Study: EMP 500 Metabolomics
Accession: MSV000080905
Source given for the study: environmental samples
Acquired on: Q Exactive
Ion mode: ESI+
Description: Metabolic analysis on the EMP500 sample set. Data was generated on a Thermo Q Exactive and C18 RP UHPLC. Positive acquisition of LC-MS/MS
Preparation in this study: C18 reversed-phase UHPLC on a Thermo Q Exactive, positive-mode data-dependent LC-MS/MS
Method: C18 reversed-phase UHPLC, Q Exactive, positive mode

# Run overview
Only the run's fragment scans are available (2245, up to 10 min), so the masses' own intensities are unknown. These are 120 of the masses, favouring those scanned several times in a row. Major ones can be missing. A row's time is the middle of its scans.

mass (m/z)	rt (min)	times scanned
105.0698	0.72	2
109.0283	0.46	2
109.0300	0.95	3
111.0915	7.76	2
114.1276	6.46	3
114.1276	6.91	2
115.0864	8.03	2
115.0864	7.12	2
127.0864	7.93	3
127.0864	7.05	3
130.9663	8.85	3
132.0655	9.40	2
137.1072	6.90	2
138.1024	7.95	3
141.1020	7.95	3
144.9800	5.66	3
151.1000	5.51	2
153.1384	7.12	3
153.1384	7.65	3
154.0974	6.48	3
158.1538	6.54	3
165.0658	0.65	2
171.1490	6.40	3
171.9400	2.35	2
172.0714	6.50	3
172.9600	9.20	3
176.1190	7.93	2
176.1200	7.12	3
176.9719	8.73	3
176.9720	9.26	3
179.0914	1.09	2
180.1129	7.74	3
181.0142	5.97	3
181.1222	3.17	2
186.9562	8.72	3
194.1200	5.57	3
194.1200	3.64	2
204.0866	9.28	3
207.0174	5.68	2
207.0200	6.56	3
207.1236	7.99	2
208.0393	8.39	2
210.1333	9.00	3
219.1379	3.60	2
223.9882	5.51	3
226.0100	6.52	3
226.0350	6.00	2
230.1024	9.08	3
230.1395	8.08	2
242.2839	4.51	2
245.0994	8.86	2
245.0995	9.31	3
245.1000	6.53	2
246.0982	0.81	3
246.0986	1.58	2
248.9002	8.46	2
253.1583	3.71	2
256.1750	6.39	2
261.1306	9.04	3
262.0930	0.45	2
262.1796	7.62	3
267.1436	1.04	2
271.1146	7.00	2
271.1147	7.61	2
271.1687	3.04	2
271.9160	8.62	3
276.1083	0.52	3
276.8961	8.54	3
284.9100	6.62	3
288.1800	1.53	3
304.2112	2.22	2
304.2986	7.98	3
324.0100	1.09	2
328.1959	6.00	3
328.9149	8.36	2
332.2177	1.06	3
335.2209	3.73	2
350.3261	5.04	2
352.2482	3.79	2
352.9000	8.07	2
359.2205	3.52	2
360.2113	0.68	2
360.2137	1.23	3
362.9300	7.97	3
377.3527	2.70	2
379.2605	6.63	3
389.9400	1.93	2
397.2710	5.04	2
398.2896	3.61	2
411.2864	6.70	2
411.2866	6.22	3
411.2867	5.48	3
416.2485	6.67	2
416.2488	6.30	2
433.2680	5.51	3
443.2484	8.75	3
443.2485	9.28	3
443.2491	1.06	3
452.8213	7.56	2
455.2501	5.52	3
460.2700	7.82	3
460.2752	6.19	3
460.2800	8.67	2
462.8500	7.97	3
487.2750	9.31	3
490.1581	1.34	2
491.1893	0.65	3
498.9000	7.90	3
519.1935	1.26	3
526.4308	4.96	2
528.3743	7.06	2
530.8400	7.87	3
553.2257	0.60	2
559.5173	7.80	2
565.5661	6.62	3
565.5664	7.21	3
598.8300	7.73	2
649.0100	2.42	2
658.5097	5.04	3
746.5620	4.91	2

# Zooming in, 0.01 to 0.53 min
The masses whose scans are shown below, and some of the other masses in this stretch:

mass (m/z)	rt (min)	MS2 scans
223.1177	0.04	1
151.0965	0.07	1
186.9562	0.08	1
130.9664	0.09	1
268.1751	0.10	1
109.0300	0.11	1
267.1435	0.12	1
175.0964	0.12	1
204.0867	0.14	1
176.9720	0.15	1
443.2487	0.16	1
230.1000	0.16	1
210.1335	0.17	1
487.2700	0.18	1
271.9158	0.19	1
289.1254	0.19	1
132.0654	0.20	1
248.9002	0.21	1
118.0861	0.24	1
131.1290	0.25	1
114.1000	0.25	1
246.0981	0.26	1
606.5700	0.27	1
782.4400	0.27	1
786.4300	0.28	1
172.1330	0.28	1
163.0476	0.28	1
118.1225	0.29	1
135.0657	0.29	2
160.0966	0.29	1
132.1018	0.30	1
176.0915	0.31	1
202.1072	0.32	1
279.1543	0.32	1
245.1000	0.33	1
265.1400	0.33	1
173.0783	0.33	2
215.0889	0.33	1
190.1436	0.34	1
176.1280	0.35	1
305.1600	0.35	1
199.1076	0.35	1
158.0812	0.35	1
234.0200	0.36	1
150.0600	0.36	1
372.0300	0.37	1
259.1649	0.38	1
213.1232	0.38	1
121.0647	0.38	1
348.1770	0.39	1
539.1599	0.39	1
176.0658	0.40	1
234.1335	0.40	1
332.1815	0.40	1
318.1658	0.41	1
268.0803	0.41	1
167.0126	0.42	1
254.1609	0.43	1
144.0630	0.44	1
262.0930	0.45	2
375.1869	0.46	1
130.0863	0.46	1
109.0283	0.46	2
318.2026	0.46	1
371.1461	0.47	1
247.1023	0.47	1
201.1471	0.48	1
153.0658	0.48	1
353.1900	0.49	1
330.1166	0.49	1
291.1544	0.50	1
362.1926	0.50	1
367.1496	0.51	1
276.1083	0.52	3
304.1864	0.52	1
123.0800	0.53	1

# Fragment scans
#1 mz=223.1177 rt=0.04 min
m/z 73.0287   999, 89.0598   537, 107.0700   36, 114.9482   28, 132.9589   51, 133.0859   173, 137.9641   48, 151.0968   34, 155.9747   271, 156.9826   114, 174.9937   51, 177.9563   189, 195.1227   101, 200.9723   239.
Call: Ion C9H19O6+, likely [M+H]+ of C9H18O6; structure open. Estimated probability 0.92. Class: Carboxylic acids and derivatives.
Possible structures for C9H18O6 [M+H]+ (probability):
- 2-[2-[2-(2-hydroxyethoxy)ethoxy]ethoxy]ethyl formate, O=COCCOCCOCCOCCO: 0.62
- none of these: 0.38
Assigned peaks:
- 195.1227: C8H19O5+ (loss of CO)
- 133.0859: C6H13O3+ (loss of C3H6O3)
- 89.0598: C4H9O2+
- 73.0287: C3H5O2+

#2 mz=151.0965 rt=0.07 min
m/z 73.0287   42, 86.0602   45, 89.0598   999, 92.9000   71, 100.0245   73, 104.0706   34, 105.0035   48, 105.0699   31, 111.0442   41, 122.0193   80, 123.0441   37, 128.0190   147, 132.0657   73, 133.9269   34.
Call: Ion C6H15O4+, likely [M+H]+ of C6H14O4; structure open. Estimated probability 0.96.
Possible structures for C6H14O4 [M+H]+ (probability):
- Triethylene glycol, OCCOCCOCCO: 0.56
- none of these: 0.44
Assigned peaks:
- 89.0598: C4H9O2+ (loss of C2H6O2)
- 73.0287: C3H5O2+

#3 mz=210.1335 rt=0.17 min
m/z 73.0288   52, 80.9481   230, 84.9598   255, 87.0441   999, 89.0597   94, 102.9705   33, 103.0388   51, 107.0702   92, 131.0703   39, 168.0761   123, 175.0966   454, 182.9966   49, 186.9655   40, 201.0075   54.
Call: Ion C8H20NO5+, likely [M+NH4]+ of C8H16O5; structure open. Estimated probability 0.98.
Possible structures for C8H16O5 [M+NH4]+ (probability):
- 2-[2-[2-(2-hydroxyethoxy)ethoxy]ethoxy]acetaldehyde, O=CCOCCOCCOCCO: 0.09
- 2-(2-hydroxyethoxy)ethyl 4-hydroxybutanoate, O=C(CCCO)OCCOCCO: 0.09
- none of these: 0.82
Assigned peaks:
- 175.0966: C8H15O4+ (loss of H2O + NH3)
- 107.0702: C4H11O3+
- 103.0388: C4H7O3+
- 89.0597: C4H9O2+
- 87.0441: C4H7O2+
- 73.0288: C3H5O2+

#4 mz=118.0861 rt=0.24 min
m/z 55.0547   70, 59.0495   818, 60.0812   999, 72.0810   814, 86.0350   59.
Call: The ion is C5H12NO2+. Estimated probability 1.00.
Assigned peaks:
- 72.0810: C4H10N+ (loss of CH2O2)
- 60.0812: C3H10N+ (loss of C2H2O2)
- 59.0495: C3H7O+ (loss of C2H5NO)
- 55.0547: C4H7+ (loss of CH5NO2)

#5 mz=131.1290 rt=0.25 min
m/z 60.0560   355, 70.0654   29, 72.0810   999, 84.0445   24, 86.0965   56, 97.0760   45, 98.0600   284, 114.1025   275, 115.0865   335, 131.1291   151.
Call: Ion C5H15N4+, likely [M+H]+ of C5H14N4; structure open. Estimated probability 0.95.
Possible structures for C5H14N4 [M+H]+ (probability):
- Agmatine, N=C(N)NCCCCN: 0.20
- none of these: 0.80
Assigned peaks:
- 131.1291: C5H15N4+ precursor
- 114.1025: C5H12N3+ (loss of NH3)
- 72.0810: C4H10N+ (loss of CH5N3)

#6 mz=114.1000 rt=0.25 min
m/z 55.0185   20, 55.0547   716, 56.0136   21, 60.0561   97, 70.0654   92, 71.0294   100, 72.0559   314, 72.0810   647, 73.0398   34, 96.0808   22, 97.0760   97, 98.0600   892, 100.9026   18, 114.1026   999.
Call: No annotation.

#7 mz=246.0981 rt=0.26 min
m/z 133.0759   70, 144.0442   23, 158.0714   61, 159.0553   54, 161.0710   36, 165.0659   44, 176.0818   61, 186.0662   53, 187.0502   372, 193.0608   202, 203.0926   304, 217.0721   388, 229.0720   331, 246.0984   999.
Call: Ion C11H12N5O2+, likely [M+H]+ of C11H11N5O2; structure open. Estimated probability 1.00.
Possible structures for C11H11N5O2 [M+H]+ (probability):
- N=C1NC(=O)C(=C2CCNC(=O)c3[nH]ccc32)N1: 0.58
- NC1=NC(=C2CNC(=O)c3[nH]ccc3C2)C(=O)N1: 0.06
- none of these: 0.36
Assigned peaks:
- 246.0984: C11H12N5O2+ precursor
- 229.0720: C11H9N4O2+ (loss of NH3)
- 217.0721: C10H9N4O2+ (loss of CH3N)
- 203.0926: C10H11N4O+ (loss of HNCO)
- 187.0502: C10H7N2O2+ (loss of CH5N3)
- 186.0662: C10H8N3O+ (loss of CH4N2O)
- 176.0818: C9H10N3O+ (loss of C2H2N2O)
- 165.0659: C8H9N2O2+ (loss of C3H3N3)
- 161.0710: C9H9N2O+ (loss of C2H3N3O)
- 159.0553: C9H7N2O+ (loss of C2H5N3O)
- 158.0714: C9H8N3+ (loss of C2H4N2O2)
- 144.0442: C9H6NO+
- 133.0759: C8H9N2+

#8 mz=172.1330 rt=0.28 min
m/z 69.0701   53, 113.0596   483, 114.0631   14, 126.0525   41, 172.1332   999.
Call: The ion is C9H18NO2+. Estimated probability 1.00.
Possible structures for C9H18NO2 [M]+ (probability):
- trimethyl-[2-(2-methylprop-2-enoyloxy)ethyl]azanium, C=C(C)C(=O)OCC[N+](C)(C)C: 0.07
- 2-but-2-enoyloxyethyl(trimethyl)azanium, CC=CC(=O)OCC[N+](C)(C)C: 0.03
- none of these: 0.90
Assigned peaks:
- 172.1332: C9H18NO2+ precursor
- 113.0596: C6H9O2+ (loss of C3H9N)
- 69.0701: C5H9+

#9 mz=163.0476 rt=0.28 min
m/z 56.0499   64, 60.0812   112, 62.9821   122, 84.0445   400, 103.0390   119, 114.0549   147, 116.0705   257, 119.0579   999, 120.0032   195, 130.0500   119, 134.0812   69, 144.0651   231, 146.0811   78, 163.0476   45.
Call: Tentative composition C6H8N2NaO2+. Estimated probability 0.53.
Assigned peaks:
- 163.0476: C6H8N2NaO2+ precursor
- 119.0579: C5H8N2Na+ (loss of CO2)
- 114.0549: C5H8NO2+ (loss of CNNa)
- 84.0445: C4H6NO+ (loss of C2H2NNaO)
- 56.0499: C3H6N+

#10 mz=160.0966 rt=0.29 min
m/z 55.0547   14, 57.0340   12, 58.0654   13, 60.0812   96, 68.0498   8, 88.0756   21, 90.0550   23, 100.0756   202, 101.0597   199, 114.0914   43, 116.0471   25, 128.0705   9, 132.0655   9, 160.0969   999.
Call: [M+H]+ of C7H13NO3. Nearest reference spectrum C2:0 N-Acyl 5-aminovaleric acid, CC(=O)NCCCCC(=O)O; the fit is partial, so an isomer is as likely.
Assigned peaks:
- 160.0969: C7H14NO3+ precursor
- 114.0914: C6H12NO+ (loss of CH2O2)
- 101.0597: C5H9O2+ (loss of C2H5NO)
- 100.0756: C5H10NO+ (loss of C2H4O2)
- 88.0756: C4H10NO+ (loss of C3H4O2)
- 60.0812: C3H10N+
- 58.0654: C3H8N+
- 55.0547: C4H7+

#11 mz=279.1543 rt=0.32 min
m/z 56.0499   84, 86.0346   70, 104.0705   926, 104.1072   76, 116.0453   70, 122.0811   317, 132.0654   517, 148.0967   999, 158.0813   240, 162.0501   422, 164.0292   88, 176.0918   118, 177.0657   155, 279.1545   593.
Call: Ion C11H23N2O6+, likely [M+H]+ of C11H22N2O6; structure open. Estimated probability 0.74.
Assigned peaks:
- 279.1545: C11H23N2O6+ precursor
- 177.0657: C9H9N2O2+
- 176.0918: C7H14NO4+
- 158.0813: C7H12NO3+
- 148.0967: C6H14NO3+
- 132.0654: C5H10NO3+
- 122.0811: C4H12NO3+
- 104.1072: C5H14NO+
- 104.0705: C4H10NO2+
- 56.0499: C3H6N+

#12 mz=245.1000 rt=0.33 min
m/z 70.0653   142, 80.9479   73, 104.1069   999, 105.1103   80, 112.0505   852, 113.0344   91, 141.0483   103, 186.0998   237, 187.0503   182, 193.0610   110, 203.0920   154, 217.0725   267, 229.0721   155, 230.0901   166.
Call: Low-mass fragments fit 113.0344 C4H5N2O2+, 112.0505 C4H6N3O+, 70.0653 C4H8N+.

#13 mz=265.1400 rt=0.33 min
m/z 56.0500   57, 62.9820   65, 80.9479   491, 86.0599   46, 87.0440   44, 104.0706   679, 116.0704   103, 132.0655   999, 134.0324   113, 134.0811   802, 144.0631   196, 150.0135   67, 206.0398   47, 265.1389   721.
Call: Tentative composition C10H21N2O6+. Estimated probability 0.84.
Possible structures for C10H20N2O6 [M+H]+ (probability):
- OCC1(CO)COC(CNC(CO)(CO)CO)=N1 (in silico): 0.14
- none of these: 0.86
Assigned peaks:
- 265.1389: C10H21N2O6+ precursor
- 134.0811: C5H12NO3+
- 132.0655: C5H10NO3+
- 116.0704: C5H10NO2+
- 104.0706: C4H10NO2+
- 87.0440: C4H7O2+
- 86.0599: C4H8NO+
- 56.0500: C3H6N+

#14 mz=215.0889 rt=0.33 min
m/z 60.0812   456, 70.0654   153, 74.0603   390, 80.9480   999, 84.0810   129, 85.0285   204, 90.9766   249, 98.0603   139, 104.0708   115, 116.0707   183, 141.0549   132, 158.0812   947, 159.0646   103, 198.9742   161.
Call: Low-mass fragments fit 158.0812 C7H12NO3+, 141.0549 C7H9O3+, 104.0708 C4H10NO2+, 98.0603 C5H8NO+, 84.0810 C5H10N+, 74.0603 C3H8NO+, 70.0654 C4H8N+, 60.0812 C3H10N+.

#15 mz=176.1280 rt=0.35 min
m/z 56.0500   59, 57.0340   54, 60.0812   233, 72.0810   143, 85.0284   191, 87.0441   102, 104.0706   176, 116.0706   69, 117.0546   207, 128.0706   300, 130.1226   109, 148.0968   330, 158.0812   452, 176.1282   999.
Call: The ion is C8H18NO3+. Estimated probability 0.98.
Assigned peaks:
- 176.1282: C8H18NO3+ precursor
- 148.0968: C6H14NO3+ (loss of C2H4)
- 130.1226: C7H16NO+ (loss of CH2O2)
- 128.0706: C6H10NO2+
- 117.0546: C5H9O3+ (loss of C3H9N)
- 116.0706: C5H10NO2+ (loss of C3H8O)
- 104.0706: C4H10NO2+ (loss of C4H8O)
- 87.0441: C4H7O2+ (loss of C4H11NO)
- 85.0284: C4H5O2+
- 72.0810: C4H10N+
- 60.0812: C3H10N+
- 57.0340: C3H5O+
- 56.0500: C3H6N+

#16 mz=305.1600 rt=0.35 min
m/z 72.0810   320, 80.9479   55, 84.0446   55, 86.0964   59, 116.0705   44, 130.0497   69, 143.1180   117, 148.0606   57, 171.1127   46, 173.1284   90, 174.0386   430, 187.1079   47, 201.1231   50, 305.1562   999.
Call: Low-mass fragments fit 143.1180 C7H15N2O+, 130.0497 C5H8NO3+, 116.0705 C5H10NO2+, 86.0964 C5H12N+, 84.0446 C4H6NO+, 72.0810 C4H10N+.

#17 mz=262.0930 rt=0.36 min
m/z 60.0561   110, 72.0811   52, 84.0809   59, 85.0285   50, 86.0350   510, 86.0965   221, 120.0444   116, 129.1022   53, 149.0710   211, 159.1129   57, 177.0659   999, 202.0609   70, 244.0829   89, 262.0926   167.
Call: Ion C11H12N5O3+, likely [M+H]+ of C11H11N5O3; structure open. Estimated probability 0.78.
Assigned peaks:
- 262.0926: C11H12N5O3+ precursor
- 244.0829: C11H10N5O2+ (loss of H2O)
- 202.0609: C10H8N3O2+ (loss of CH4N2O)
- 177.0659: C9H9N2O2+ (loss of C2H3N3O)
- 149.0710: C8H9N2O+
- 120.0444: C7H6NO+
- 85.0285: C4H5O2+

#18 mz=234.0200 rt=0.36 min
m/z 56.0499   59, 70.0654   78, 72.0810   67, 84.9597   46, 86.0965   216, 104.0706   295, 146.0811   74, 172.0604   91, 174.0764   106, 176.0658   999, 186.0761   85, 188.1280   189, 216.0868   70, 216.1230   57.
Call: Low-mass fragments fit 70.0654 C4H8N+, 56.0499 C3H6N+.

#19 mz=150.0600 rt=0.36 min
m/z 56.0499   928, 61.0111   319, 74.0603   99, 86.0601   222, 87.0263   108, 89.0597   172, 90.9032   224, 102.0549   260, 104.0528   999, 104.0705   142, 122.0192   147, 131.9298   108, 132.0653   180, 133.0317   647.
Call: Ion C5H12NO2S+, likely [M+H]+ of C5H11NO2S; structure open. Estimated probability 0.82. Class: Carboxylic acids and derivatives.
Possible structures for C5H11NO2S [M+H]+ (probability):
- Methionine, CSCCC(N)C(=O)O: 0.14
- none of these: 0.86
Assigned peaks:
- 133.0317: C5H9O2S+ (loss of NH3)
- 104.0705: C4H10NO2+ (loss of CH2S)
- 104.0528: C4H10NS+ (loss of CH2O2)
- 102.0549: C4H8NO2+ (loss of CH4S)
- 89.0597: C4H9O2+ (loss of CH3NS)
- 87.0263: C4H7S+ (loss of CH5NO2)
- 86.0601: C4H8NO+ (loss of CH4OS)
- 74.0603: C3H8NO+ (loss of C2H4OS)
- 61.0111: C2H5S+ (loss of C3H7NO2)
- 56.0499: C3H6N+ (loss of C2H6O2S)

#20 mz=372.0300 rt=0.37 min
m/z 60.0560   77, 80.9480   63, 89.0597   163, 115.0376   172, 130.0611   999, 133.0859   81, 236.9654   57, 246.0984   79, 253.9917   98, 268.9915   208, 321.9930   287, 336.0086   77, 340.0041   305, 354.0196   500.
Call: Precursor loses H2O to 354.0196, CH4O to 340.0041. Low-mass fragments fit 89.0597 C4H9O2+.

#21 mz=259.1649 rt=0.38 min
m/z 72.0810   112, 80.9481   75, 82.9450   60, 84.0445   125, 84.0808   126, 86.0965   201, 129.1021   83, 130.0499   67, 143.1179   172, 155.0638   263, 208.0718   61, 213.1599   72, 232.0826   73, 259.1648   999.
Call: Tentative composition C12H23N2O4+. Estimated probability 0.57. Class: Carboxylic acids and derivatives.
Possible structures for C12H22N2O4 [M+H]+ (probability):
- N6-Cyclopentyloxycarbon-yl-lysine (Cyc), NC(CCCCNC(=O)OC1CCCC1)C(=O)O: 0.21
- none of these: 0.79
Assigned peaks:
- 259.1648: C12H23N2O4+ precursor
- 213.1599: C11H21N2O2+ (loss of CH2O2)
- 143.1179: C7H15N2O+
- 130.0499: C5H8NO3+
- 129.1021: C6H13N2O+
- 86.0965: C5H12N+
- 84.0808: C5H10N+
- 84.0445: C4H6NO+
- 72.0810: C4H10N+

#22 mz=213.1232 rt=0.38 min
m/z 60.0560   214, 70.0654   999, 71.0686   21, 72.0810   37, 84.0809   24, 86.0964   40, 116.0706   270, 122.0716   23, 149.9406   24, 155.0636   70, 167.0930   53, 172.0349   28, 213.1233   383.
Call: Likely Pro-Pro, O=C(O)C1CCCN1C(=O)C1CCCN1 or a close isomer (C10H16N2O3, [M+H]+). Estimated probability 0.74. Class: Carboxylic acids and derivatives.
Assigned peaks:
- 213.1233: C10H17N2O3+ precursor
- 116.0706: C5H10NO2+ (loss of C5H7NO)
- 86.0964: C5H12N+
- 70.0654: C4H8N+

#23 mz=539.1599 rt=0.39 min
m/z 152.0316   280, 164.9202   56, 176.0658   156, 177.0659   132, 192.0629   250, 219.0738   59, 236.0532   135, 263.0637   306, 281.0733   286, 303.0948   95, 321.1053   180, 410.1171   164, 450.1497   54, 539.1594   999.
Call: Tentative composition C20H28N4NaO12+. Estimated probability 0.66.
Assigned peaks:
- 539.1594: C20H28N4NaO12+ precursor
- 410.1171: C15H21N3NaO9+
- 236.0532: C9H11NNaO5+
- 219.0738: C9H12N2NaO3+
- 192.0629: C8H11NNaO3+
- 177.0659: C9H9N2O2+
- 176.0658: C5H10N3O4+
- 152.0316: C5H7NNaO3+

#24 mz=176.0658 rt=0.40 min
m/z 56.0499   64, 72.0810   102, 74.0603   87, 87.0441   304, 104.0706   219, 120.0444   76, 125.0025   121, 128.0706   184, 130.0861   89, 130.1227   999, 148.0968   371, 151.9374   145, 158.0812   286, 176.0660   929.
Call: Tentative composition C5H10N3O4+. Possibly formed in the source. Much of the strong signal is not assigned to this ion.

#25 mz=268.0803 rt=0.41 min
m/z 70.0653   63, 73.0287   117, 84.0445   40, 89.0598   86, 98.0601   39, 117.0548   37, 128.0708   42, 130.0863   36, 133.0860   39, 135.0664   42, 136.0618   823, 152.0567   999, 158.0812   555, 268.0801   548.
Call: Low-mass fragments fit 158.0812 C7H12NO3+, 89.0598 C4H9O2+, 73.0287 C3H5O2+, 70.0653 C4H8N+.

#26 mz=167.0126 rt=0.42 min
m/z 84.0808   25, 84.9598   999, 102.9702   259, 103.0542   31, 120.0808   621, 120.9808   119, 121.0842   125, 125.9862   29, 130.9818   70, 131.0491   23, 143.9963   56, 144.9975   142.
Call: Probably not a sample metabolite as such: calcium adduct ion, CaC5H7N2O2+. Estimated probability 0.86.

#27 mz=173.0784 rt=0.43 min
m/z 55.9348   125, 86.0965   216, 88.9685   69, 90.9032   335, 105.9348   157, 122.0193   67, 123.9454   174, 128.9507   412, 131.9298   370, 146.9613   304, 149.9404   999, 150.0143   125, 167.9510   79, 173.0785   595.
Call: Reads as inorganic or metal-containing ion. Estimated probability 0.80.

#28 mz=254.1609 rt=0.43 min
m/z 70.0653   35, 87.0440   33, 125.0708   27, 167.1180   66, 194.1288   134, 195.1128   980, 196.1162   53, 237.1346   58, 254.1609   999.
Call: Tentatively Verpacamide A, NC(N)=NCCCC1NC(=O)C2CCCN2C1=O or a related isomer (C11H19N5O2, [M+H]+). Estimated probability 0.60. Class: Carboxylic acids and derivatives.
Assigned peaks:
- 254.1609: C11H20N5O2+ precursor
- 237.1346: C11H17N4O2+ (loss of NH3)
- 195.1128: C10H15N2O2+ (loss of CH5N3)
- 194.1288: C10H16N3O+ (loss of CH4N2O)
- 167.1180: C9H15N2O+ (loss of C2H5N3O)

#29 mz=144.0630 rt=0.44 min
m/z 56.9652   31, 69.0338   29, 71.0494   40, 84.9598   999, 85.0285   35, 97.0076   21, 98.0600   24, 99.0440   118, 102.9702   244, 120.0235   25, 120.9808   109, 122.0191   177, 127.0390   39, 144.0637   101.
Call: Reads as inorganic or metal-containing ion. Estimated probability 0.80.

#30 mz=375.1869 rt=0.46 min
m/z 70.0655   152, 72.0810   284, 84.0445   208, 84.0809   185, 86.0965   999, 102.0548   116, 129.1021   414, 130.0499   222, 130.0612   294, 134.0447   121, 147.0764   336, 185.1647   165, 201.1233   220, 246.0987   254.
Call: Tentatively Leu-Asp-Gln, CC(C)CC(N)C(=O)NC(CC(=O)O)C(=O)NC(CCC(N)=O)C(=O)O or a related isomer (C15H26N4O7, [M+H]+). Estimated probability 0.52. Class: Polypeptides.
Possible structures for C15H26N4O7 [M+H]+ (probability):
- Leu-Asp-Gln, CC(C)CC(N)C(=O)NC(CC(=O)O)C(=O)NC(CCC(N)=O)C(=O)O: 0.16
- none of these: 0.84
Assigned peaks:
- 246.0987: C13H14N2O3+•
- 201.1233: C9H17N2O3+
- 185.1647: C10H21N2O+
- 147.0764: C5H11N2O3+
- 134.0447: C4H8NO4+
- 130.0612: C4H8N3O2+
- 130.0499: C5H8NO3+
- 129.1021: C6H13N2O+
- 102.0548: C4H8NO2+
- 86.0965: C5H12N+
- 84.0809: C5H10N+
- 84.0445: C4H6NO+
- 72.0810: C4H10N+
- 70.0655: C4H8N+

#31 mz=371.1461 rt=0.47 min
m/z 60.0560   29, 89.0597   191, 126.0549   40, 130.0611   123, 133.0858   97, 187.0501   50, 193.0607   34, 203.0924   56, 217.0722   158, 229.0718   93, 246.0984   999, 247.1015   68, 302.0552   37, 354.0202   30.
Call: Low-mass fragments fit 89.0597 C4H9O2+.

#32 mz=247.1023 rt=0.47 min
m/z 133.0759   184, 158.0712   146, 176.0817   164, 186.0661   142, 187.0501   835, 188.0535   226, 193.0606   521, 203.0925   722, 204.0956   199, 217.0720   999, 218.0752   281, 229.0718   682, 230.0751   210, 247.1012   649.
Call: Low-mass fragments fit 158.0712 C9H8N3+, 133.0759 C8H9N2+.

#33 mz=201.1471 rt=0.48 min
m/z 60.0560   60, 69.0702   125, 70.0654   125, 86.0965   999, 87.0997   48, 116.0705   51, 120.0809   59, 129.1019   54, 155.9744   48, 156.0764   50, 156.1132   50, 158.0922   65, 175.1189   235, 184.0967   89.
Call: Low-mass fragments fit 158.0922 C6H12N3O2+, 69.0702 C5H9+.

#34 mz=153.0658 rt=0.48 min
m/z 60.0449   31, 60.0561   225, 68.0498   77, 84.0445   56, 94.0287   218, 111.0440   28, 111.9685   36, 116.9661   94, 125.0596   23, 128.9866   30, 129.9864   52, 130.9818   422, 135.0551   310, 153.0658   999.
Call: The ion is C7H9N2O2+.

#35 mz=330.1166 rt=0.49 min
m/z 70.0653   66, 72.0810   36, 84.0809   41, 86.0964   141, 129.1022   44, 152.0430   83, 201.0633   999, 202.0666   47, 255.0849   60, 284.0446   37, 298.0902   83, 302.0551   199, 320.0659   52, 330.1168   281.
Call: Ion C13H17N5NaO4+, likely [M+Na]+ of C13H17N5O4; structure open. This ion alone may not settle the call. Estimated probability 0.72.
Assigned peaks:
- 330.1168: C13H17N5NaO4+ precursor
- 298.0902: C12H13N5NaO3+ (loss of CH4O)
- 255.0849: C11H12N4NaO2+ (loss of C2H5NO2)
- 201.0633: C9H10N2NaO2+
- 152.0430: C4H7N3NaO2+
- 129.1022: C6H13N2O+
- 86.0964: C5H12N+
- 84.0809: C5H10N+
- 70.0653: C4H8N+

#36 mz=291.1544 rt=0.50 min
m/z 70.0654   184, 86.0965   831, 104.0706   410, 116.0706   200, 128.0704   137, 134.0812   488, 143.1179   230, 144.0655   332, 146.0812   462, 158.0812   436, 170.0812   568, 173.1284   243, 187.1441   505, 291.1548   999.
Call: Tentative composition C12H23N2O6+. Estimated probability 0.63.
Assigned peaks:
- 291.1548: C12H23N2O6+ precursor
- 187.1441: C9H19N2O2+
- 173.1284: C8H17N2O2+
- 170.0812: C8H12NO3+
- 158.0812: C7H12NO3+
- 146.0812: C6H12NO3+
- 144.0655: C6H10NO3+
- 143.1179: C7H15N2O+
- 134.0812: C5H12NO3+
- 128.0704: C6H10NO2+
- 116.0706: C5H10NO2+
- 104.0706: C4H10NO2+
- 86.0965: C5H12N+
- 70.0654: C4H8N+

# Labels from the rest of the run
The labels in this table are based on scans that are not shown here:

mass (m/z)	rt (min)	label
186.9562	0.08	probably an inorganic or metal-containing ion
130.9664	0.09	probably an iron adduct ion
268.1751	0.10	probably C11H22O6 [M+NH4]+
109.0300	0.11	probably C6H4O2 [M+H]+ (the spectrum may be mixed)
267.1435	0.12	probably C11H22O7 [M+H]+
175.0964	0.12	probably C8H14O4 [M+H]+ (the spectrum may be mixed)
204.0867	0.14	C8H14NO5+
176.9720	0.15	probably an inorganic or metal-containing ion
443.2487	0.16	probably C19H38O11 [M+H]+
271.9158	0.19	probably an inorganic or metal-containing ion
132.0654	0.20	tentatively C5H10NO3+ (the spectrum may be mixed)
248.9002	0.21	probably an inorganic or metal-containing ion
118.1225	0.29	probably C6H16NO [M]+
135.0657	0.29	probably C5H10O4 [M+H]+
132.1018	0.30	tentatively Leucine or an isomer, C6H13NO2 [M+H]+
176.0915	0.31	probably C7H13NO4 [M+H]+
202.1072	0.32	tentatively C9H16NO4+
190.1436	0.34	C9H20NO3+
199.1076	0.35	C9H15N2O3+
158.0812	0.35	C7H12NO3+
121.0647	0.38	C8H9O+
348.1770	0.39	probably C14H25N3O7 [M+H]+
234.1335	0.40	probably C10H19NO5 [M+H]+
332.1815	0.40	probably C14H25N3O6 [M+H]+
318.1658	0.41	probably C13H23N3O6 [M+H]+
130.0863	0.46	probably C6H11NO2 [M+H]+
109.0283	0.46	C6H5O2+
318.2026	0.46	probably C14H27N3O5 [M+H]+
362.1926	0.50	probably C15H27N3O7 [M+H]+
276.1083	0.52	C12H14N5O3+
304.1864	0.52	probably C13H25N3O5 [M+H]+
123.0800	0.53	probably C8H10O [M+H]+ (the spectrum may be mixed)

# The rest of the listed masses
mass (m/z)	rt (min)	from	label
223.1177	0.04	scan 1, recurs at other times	probably C9H18O6 [M+H]+ (perhaps background, or a peak's tail)
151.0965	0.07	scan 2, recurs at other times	probably C6H14O4 [M+H]+ (perhaps background, or a peak's tail)
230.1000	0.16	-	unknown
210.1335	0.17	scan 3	probably C8H16O5 [M+NH4]+
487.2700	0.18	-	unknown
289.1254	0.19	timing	probably [M+Na]+ of the molecule that gives 267.1435 (C11H22O7)
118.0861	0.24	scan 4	C5H12NO2+
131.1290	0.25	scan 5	probably C5H14N4 [M+H]+
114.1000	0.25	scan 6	unknown
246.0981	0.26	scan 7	probably C11H11N5O2 [M+H]+
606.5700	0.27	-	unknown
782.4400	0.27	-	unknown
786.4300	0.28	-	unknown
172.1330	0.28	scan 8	C9H18NO2+
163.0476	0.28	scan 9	tentatively C6H8N2NaO2+
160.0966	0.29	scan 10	tentatively C2:0 N-Acyl 5-aminovaleric acid or an isomer, C7H13NO3 [M+H]+
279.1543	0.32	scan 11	probably C11H22N2O6 [M+H]+
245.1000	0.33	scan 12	unknown
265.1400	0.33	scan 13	tentatively C10H21N2O6+
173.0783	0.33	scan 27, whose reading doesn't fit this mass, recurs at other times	unknown (perhaps background, or a peak's tail)
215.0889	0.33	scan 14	unknown
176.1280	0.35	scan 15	C8H18NO3+
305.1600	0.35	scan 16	unknown
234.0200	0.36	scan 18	unknown
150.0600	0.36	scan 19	probably C5H11NO2S [M+H]+
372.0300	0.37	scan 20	unknown
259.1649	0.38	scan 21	tentatively C12H23N2O4+
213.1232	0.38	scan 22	likely Pro-Pro or an isomer, C10H16N2O3 [M+H]+
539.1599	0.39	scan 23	tentatively C20H28N4NaO12+
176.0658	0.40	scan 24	tentatively C5H10N3O4+ (the spectrum may be mixed)
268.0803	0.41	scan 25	unknown
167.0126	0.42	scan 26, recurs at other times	probably a calcium adduct ion (perhaps background, or a peak's tail)
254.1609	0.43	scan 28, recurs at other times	tentatively Verpacamide A or an isomer, C11H19N5O2 [M+H]+ (perhaps background, or a peak's tail)
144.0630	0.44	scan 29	probably an inorganic or metal-containing ion
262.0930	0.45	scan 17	probably C11H11N5O3 [M+H]+
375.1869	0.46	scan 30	tentatively Leu-Asp-Gln or an isomer, C15H26N4O7 [M+H]+
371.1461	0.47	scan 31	unknown
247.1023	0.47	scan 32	unknown
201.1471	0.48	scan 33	unknown
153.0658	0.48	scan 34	probably C7H9N2O2+
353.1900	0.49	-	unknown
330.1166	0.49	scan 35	probably C13H17N5O4 [M+Na]+
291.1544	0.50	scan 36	tentatively C12H23N2O6+
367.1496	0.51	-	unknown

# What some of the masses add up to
- At 0.12 min, 2 masses probably come from one molecule, C11H22O7: 267.1435 [M+H]+ and 289.1254 [M+Na]+.